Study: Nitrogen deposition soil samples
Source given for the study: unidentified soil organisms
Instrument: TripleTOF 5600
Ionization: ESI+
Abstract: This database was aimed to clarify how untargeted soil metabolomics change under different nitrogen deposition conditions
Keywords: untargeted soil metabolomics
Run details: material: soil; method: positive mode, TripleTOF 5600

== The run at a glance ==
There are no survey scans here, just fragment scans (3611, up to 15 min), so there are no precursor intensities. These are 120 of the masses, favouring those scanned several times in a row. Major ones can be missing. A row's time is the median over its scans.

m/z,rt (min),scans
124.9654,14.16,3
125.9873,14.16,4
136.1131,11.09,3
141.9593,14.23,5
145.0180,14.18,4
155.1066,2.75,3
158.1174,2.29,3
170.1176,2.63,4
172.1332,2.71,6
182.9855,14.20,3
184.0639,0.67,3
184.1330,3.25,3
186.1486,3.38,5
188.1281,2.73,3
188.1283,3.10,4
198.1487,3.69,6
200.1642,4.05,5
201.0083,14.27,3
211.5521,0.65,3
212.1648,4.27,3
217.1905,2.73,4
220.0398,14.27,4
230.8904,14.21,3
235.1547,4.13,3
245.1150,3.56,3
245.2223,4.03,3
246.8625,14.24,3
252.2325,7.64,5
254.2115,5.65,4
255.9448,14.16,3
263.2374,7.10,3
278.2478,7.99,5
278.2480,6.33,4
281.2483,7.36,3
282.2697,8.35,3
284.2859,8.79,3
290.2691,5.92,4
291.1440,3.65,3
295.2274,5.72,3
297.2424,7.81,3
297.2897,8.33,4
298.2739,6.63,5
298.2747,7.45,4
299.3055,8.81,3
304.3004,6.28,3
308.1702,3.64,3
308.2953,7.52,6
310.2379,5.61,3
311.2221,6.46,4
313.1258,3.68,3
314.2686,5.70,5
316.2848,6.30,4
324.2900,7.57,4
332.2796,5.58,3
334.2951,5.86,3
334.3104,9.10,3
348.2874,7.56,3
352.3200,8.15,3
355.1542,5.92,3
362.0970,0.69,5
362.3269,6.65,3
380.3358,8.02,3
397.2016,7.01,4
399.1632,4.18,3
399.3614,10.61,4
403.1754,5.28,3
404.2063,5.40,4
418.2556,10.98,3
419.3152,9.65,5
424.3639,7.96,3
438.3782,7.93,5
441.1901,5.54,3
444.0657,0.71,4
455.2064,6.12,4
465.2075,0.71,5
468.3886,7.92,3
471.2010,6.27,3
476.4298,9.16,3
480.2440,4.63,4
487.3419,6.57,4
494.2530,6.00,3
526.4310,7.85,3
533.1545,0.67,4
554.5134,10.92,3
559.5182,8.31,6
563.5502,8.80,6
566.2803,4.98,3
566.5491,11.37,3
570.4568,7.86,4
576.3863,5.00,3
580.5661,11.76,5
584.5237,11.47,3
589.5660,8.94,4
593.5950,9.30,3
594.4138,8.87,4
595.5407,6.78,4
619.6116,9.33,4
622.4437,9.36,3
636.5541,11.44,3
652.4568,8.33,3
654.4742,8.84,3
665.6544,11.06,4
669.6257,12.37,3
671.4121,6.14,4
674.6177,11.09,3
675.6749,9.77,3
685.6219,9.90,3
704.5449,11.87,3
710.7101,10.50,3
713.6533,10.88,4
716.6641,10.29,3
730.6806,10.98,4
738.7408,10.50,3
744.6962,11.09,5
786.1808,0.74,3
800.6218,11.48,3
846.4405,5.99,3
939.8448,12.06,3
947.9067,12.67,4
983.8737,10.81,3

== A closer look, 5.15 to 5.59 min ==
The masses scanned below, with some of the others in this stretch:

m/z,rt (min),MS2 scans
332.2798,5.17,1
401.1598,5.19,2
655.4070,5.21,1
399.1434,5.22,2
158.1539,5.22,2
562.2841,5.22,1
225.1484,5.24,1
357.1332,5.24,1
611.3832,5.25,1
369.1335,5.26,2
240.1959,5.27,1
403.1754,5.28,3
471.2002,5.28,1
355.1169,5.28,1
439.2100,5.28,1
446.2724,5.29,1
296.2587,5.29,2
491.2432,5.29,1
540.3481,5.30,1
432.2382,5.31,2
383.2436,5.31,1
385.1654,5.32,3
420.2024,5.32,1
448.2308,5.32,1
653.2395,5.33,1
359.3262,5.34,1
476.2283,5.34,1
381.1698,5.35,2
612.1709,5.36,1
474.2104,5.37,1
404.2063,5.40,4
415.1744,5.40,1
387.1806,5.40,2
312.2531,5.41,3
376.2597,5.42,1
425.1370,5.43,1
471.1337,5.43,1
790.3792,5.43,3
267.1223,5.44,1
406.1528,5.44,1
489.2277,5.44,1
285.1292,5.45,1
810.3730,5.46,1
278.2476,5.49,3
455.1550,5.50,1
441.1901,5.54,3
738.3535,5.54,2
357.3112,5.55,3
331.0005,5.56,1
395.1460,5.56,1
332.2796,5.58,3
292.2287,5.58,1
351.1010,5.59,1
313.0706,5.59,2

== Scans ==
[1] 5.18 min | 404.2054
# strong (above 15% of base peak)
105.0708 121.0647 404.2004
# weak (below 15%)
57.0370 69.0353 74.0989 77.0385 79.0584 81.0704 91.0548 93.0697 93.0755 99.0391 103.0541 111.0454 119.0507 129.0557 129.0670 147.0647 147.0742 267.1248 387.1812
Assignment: Fragment formulas: 121.0647 C8H9O+, 105.0708 C8H9+. Composition C22H30NO6+; not identified further.

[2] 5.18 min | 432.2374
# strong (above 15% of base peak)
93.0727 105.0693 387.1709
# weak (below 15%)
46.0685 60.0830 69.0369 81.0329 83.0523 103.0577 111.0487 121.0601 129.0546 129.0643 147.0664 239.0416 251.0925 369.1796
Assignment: Ion C24H34NO6+, likely [M+NH4]+ of C24H30O6; structure open. This scan alone may not settle the call.

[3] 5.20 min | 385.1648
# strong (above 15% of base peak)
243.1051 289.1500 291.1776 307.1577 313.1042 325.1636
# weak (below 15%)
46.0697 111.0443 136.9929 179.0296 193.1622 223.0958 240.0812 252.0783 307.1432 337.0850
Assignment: Ion formula probably C22H25O6+. This ion alone may not settle the call.

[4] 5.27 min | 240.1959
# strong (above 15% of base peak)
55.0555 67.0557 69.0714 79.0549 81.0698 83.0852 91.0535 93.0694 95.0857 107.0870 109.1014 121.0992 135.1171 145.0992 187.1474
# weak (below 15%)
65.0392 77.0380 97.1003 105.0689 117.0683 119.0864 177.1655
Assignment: Composition C14H26NO2+; not identified further.

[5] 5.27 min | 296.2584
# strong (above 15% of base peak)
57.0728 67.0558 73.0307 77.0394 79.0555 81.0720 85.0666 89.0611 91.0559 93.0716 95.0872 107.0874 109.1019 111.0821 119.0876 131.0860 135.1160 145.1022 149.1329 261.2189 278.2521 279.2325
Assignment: Composition C18H34NO2+; not identified further.

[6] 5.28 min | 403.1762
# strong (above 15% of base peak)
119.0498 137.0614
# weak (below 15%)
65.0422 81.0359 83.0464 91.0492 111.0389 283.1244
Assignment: Ion C22H27O7+, likely [M+H]+ of C22H26O7; structure open. Likely class: Benzene and substituted derivatives. This scan alone may not settle the call.
Ranked candidates for C22H26O7 [M+H]+: 0.05 Cc1ccc(C2OC3COC(c4ccc(CO)cc4)OC3C(C(O)CO)O2)cc1 (in silico) | 0.03 Cc1ccc(C2OCC3OC(c4ccc(CO)cc4)OC(C(O)CO)C3O2)cc1 (in silico) | 0.03 Cc1ccc(C(=O)OCC(O)C(O)C(O)C2COC(c3ccc(C)cc3)O2)cc1 (in silico) | 0.89 something else

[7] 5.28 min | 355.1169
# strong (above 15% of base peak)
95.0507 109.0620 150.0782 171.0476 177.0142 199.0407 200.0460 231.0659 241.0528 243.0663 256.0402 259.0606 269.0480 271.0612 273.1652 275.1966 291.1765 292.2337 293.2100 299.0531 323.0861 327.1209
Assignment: Precursor loses CO to 327.1209, C4H8 to 299.0531. Small ions: 95.0507 C6H7O+. No formula scored well. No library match.

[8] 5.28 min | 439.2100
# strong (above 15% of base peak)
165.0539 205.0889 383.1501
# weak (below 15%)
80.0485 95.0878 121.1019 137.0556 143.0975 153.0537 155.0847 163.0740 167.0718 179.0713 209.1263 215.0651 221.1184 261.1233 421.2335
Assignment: Precursor loses C4H8 to 383.1501. Small ions: 121.1019 C9H13+. No formula scored well. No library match.

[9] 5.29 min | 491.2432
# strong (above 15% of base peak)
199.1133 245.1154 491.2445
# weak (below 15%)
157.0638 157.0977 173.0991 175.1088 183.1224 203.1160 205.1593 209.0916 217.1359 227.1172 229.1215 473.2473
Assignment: Ion C30H35O6+, likely [M+H]+ of C30H34O6; structure open. Likely class: Prenol lipids.

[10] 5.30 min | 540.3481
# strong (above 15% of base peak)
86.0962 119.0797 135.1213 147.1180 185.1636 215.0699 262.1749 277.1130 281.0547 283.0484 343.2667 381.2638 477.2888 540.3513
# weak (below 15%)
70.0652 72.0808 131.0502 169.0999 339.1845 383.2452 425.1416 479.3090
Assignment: Small ions: 147.1180 C11H15+, 86.0962 C5H12N+, 72.0808 C4H10N+, 70.0652 C4H8N+. Possible markers: 86.0962 (leucine or isoleucine immonium). No formula scored well. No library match.

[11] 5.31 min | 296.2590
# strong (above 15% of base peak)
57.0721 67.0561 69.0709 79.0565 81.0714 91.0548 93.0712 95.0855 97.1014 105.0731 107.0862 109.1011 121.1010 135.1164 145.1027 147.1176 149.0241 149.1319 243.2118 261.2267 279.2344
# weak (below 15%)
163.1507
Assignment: Composition C18H34NO2+; not identified further.

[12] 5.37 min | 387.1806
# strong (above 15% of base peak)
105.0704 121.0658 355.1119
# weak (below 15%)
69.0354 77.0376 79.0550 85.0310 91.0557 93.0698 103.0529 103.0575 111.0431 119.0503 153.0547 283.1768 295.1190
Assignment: Ion C22H27O6+, likely [M+H]+ of C22H26O6; structure open.
Ranked candidates for C22H26O6 [M+H]+: 0.51 Cc1ccc(C2OC3COC(c4ccc(C)cc4)OC3C(C(O)CO)O2)cc1 | 0.05 Cc1ccc(C2OCC(C3OC(c4ccc(C)cc4)OC3C(O)CO)O2)cc1 | 0.04 Cc1ccc(C2OCC(C(O)C(O)C3COC(c4ccc(C)cc4)O3)O2)cc1 | 0.40 something else

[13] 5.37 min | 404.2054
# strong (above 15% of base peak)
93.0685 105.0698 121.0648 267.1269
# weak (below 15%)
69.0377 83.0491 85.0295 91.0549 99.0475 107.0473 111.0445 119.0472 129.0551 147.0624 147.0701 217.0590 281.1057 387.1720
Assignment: Comes out with scan 12, and together they fit one molecule, C22H26O6, as [M+H]+ there and [M+NH4]+ here. So this ion is probably C22H30NO6+.

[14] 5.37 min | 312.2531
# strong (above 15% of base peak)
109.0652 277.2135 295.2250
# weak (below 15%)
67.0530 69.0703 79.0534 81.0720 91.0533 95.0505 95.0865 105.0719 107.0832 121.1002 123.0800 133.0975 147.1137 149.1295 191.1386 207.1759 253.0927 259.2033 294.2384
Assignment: Precursor loses NH3 to 295.2250. Composition C18H34NO3+; not identified further.

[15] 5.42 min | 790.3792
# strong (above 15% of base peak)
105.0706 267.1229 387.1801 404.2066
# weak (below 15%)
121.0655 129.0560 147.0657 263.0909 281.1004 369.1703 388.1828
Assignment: Elutes with scan 12, and the two masses fit one molecule, C22H26O6, as [M+H]+ there and [2M+NH4]+ here. The ion is then C44H56NO12+.

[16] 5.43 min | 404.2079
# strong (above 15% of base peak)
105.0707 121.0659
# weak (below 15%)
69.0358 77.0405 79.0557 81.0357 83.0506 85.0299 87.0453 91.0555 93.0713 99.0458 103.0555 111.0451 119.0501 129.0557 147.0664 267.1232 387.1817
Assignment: Appears at about the same time as scan 12, and the two masses fit one molecule, C22H26O6, as [M+H]+ there and [M+NH4]+ here. So this ion is probably C22H30NO6+.

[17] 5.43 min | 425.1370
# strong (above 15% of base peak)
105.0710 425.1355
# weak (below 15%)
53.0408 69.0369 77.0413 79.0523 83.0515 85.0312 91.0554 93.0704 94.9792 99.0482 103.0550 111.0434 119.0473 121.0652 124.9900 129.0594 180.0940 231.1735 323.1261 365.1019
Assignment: Comes out with scan 12, and the two masses fit one molecule, C22H26O6, as [M+H]+ there and [M+K]+ here. That would make the ion C22H26KO6+.

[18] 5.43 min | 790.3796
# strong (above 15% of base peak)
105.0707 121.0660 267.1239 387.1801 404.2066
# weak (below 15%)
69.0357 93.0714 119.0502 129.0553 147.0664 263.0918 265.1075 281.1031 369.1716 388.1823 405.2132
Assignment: Appears at about the same time as scan 12, and the two masses fit one molecule, C22H26O6, as [M+H]+ there and [2M+NH4]+ here. So this ion is probably C44H56NO12+.

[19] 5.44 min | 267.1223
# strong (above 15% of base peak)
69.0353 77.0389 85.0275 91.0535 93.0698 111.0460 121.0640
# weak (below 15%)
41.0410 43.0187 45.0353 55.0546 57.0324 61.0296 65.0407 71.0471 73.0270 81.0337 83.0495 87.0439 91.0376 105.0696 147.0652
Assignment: Composition C14H19O5+; not identified further.
Ranked candidates for C14H20O6 [M+H-H2O]+: 0.06 Cc1ccc(C2OC(CO)C(O)C(C(O)CO)O2)cc1 | 0.06 Cc1ccc(C2OCC(O)C(C(O)C(O)CO)O2)cc1 | 0.88 something else

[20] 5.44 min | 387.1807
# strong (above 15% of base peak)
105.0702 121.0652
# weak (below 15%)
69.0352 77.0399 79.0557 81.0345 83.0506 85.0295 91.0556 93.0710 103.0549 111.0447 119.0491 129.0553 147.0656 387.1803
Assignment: Ion C22H27O6+, likely [M+H]+ of C22H26O6; structure open.
Ranked candidates for C22H26O6 [M+H]+: 0.51 Cc1ccc(C2OC3COC(c4ccc(C)cc4)OC3C(C(O)CO)O2)cc1 | 0.05 Cc1ccc(C2OCC(C3OC(c4ccc(C)cc4)OC3C(O)CO)O2)cc1 | 0.04 Cc1ccc(C2OCC(C(O)C(O)C3COC(c4ccc(C)cc4)O3)O2)cc1 | 0.40 something else

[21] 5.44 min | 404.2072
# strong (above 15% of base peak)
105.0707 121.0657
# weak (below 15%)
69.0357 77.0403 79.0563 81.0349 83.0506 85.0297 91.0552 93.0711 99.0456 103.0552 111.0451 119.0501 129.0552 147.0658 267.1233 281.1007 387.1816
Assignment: Appears at about the same time as scan 12, and together they fit one molecule, C22H26O6, as [M+H]+ there and [M+NH4]+ here. So this ion is probably C22H30NO6+.

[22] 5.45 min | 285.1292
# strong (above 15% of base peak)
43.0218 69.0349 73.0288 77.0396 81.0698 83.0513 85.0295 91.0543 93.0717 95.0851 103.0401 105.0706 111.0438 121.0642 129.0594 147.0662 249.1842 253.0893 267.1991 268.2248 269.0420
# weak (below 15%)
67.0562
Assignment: Small ions: 105.0706 C8H9+, 93.0717 C7H9+, 85.0295 C4H5O2+, 73.0288 C3H5O2+, 69.0349 C4H5O+. No formula scored well. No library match.

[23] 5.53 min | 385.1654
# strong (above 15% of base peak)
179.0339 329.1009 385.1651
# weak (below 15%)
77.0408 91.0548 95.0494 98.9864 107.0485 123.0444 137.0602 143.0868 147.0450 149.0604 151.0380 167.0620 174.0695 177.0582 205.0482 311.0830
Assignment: Ion C22H25O6+, likely [M+H]+ of C22H24O6; structure open.

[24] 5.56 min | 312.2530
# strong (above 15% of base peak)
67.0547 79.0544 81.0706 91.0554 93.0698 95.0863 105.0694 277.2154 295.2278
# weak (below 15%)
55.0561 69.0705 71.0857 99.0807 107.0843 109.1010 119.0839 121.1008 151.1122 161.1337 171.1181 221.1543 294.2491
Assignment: Composition C18H34NO3+; not identified further.

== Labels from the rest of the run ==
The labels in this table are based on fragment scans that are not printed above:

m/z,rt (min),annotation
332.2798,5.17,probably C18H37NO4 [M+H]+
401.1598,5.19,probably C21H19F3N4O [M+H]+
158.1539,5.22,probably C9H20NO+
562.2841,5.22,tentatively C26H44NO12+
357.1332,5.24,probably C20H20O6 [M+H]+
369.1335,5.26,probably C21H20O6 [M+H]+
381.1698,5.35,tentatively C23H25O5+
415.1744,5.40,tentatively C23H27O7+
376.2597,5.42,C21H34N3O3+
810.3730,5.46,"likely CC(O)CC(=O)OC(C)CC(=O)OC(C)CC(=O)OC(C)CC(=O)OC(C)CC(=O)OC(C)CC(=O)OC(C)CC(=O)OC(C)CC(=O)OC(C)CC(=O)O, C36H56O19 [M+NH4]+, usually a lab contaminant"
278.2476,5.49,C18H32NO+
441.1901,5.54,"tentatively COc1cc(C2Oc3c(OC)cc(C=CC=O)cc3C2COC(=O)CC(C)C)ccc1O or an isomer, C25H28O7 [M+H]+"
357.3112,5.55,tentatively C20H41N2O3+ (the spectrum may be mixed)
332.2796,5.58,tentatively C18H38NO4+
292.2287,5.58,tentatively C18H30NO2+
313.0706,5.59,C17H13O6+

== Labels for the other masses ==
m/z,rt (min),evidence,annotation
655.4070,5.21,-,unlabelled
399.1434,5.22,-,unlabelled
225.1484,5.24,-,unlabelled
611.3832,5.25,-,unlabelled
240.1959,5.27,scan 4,C14H26NO2+
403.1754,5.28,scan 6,probably C22H26O7 [M+H]+
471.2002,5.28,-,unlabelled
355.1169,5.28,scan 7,unlabelled
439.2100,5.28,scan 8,unlabelled
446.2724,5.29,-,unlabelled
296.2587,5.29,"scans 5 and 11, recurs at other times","C18H34NO2+ (perhaps background, or a peak's tail)"
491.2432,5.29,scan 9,probably C30H34O6 [M+H]+
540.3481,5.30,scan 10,unlabelled
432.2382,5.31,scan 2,probably C24H30O6 [M+NH4]+
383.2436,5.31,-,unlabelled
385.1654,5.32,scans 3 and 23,probably C22H24O6 [M+H]+
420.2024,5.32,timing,probably [M+NH4]+ of the molecule that gives 403.1754 (C22H26O7)
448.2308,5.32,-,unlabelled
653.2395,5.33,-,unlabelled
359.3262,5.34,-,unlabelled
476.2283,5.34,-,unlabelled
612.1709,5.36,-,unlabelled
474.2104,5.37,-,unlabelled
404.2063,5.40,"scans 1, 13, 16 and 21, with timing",probably [M+NH4]+ of the molecule that gives 387.1806 (C22H26O6)
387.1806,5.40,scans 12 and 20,probably C22H26O6 [M+H]+
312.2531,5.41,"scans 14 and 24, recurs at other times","probably C18H34NO3+ (perhaps background, or a peak's tail)"
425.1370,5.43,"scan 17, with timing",probably [M+K]+ of the molecule that gives 387.1806 (C22H26O6)
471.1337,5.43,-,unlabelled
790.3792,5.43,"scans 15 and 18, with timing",probably [2M+NH4]+ of the molecule that gives 387.1806 (C22H26O6)
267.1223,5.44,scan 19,C14H19O5+
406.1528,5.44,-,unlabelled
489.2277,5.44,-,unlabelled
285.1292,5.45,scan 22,unlabelled
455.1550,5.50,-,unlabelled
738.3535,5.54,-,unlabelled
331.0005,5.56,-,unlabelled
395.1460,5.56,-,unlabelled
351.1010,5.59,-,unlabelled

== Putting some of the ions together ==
- At 5.28 min, 2 masses probably come from one molecule, C22H26O7: 403.1754 [M+H]+ and 420.2024 [M+NH4]+.
- At 5.40 min, 4 masses probably come from one molecule, C22H26O6: 387.1806 [M+H]+, 404.2063 [M+NH4]+, 425.1370 [M+K]+ and 790.3792 [2M+NH4]+.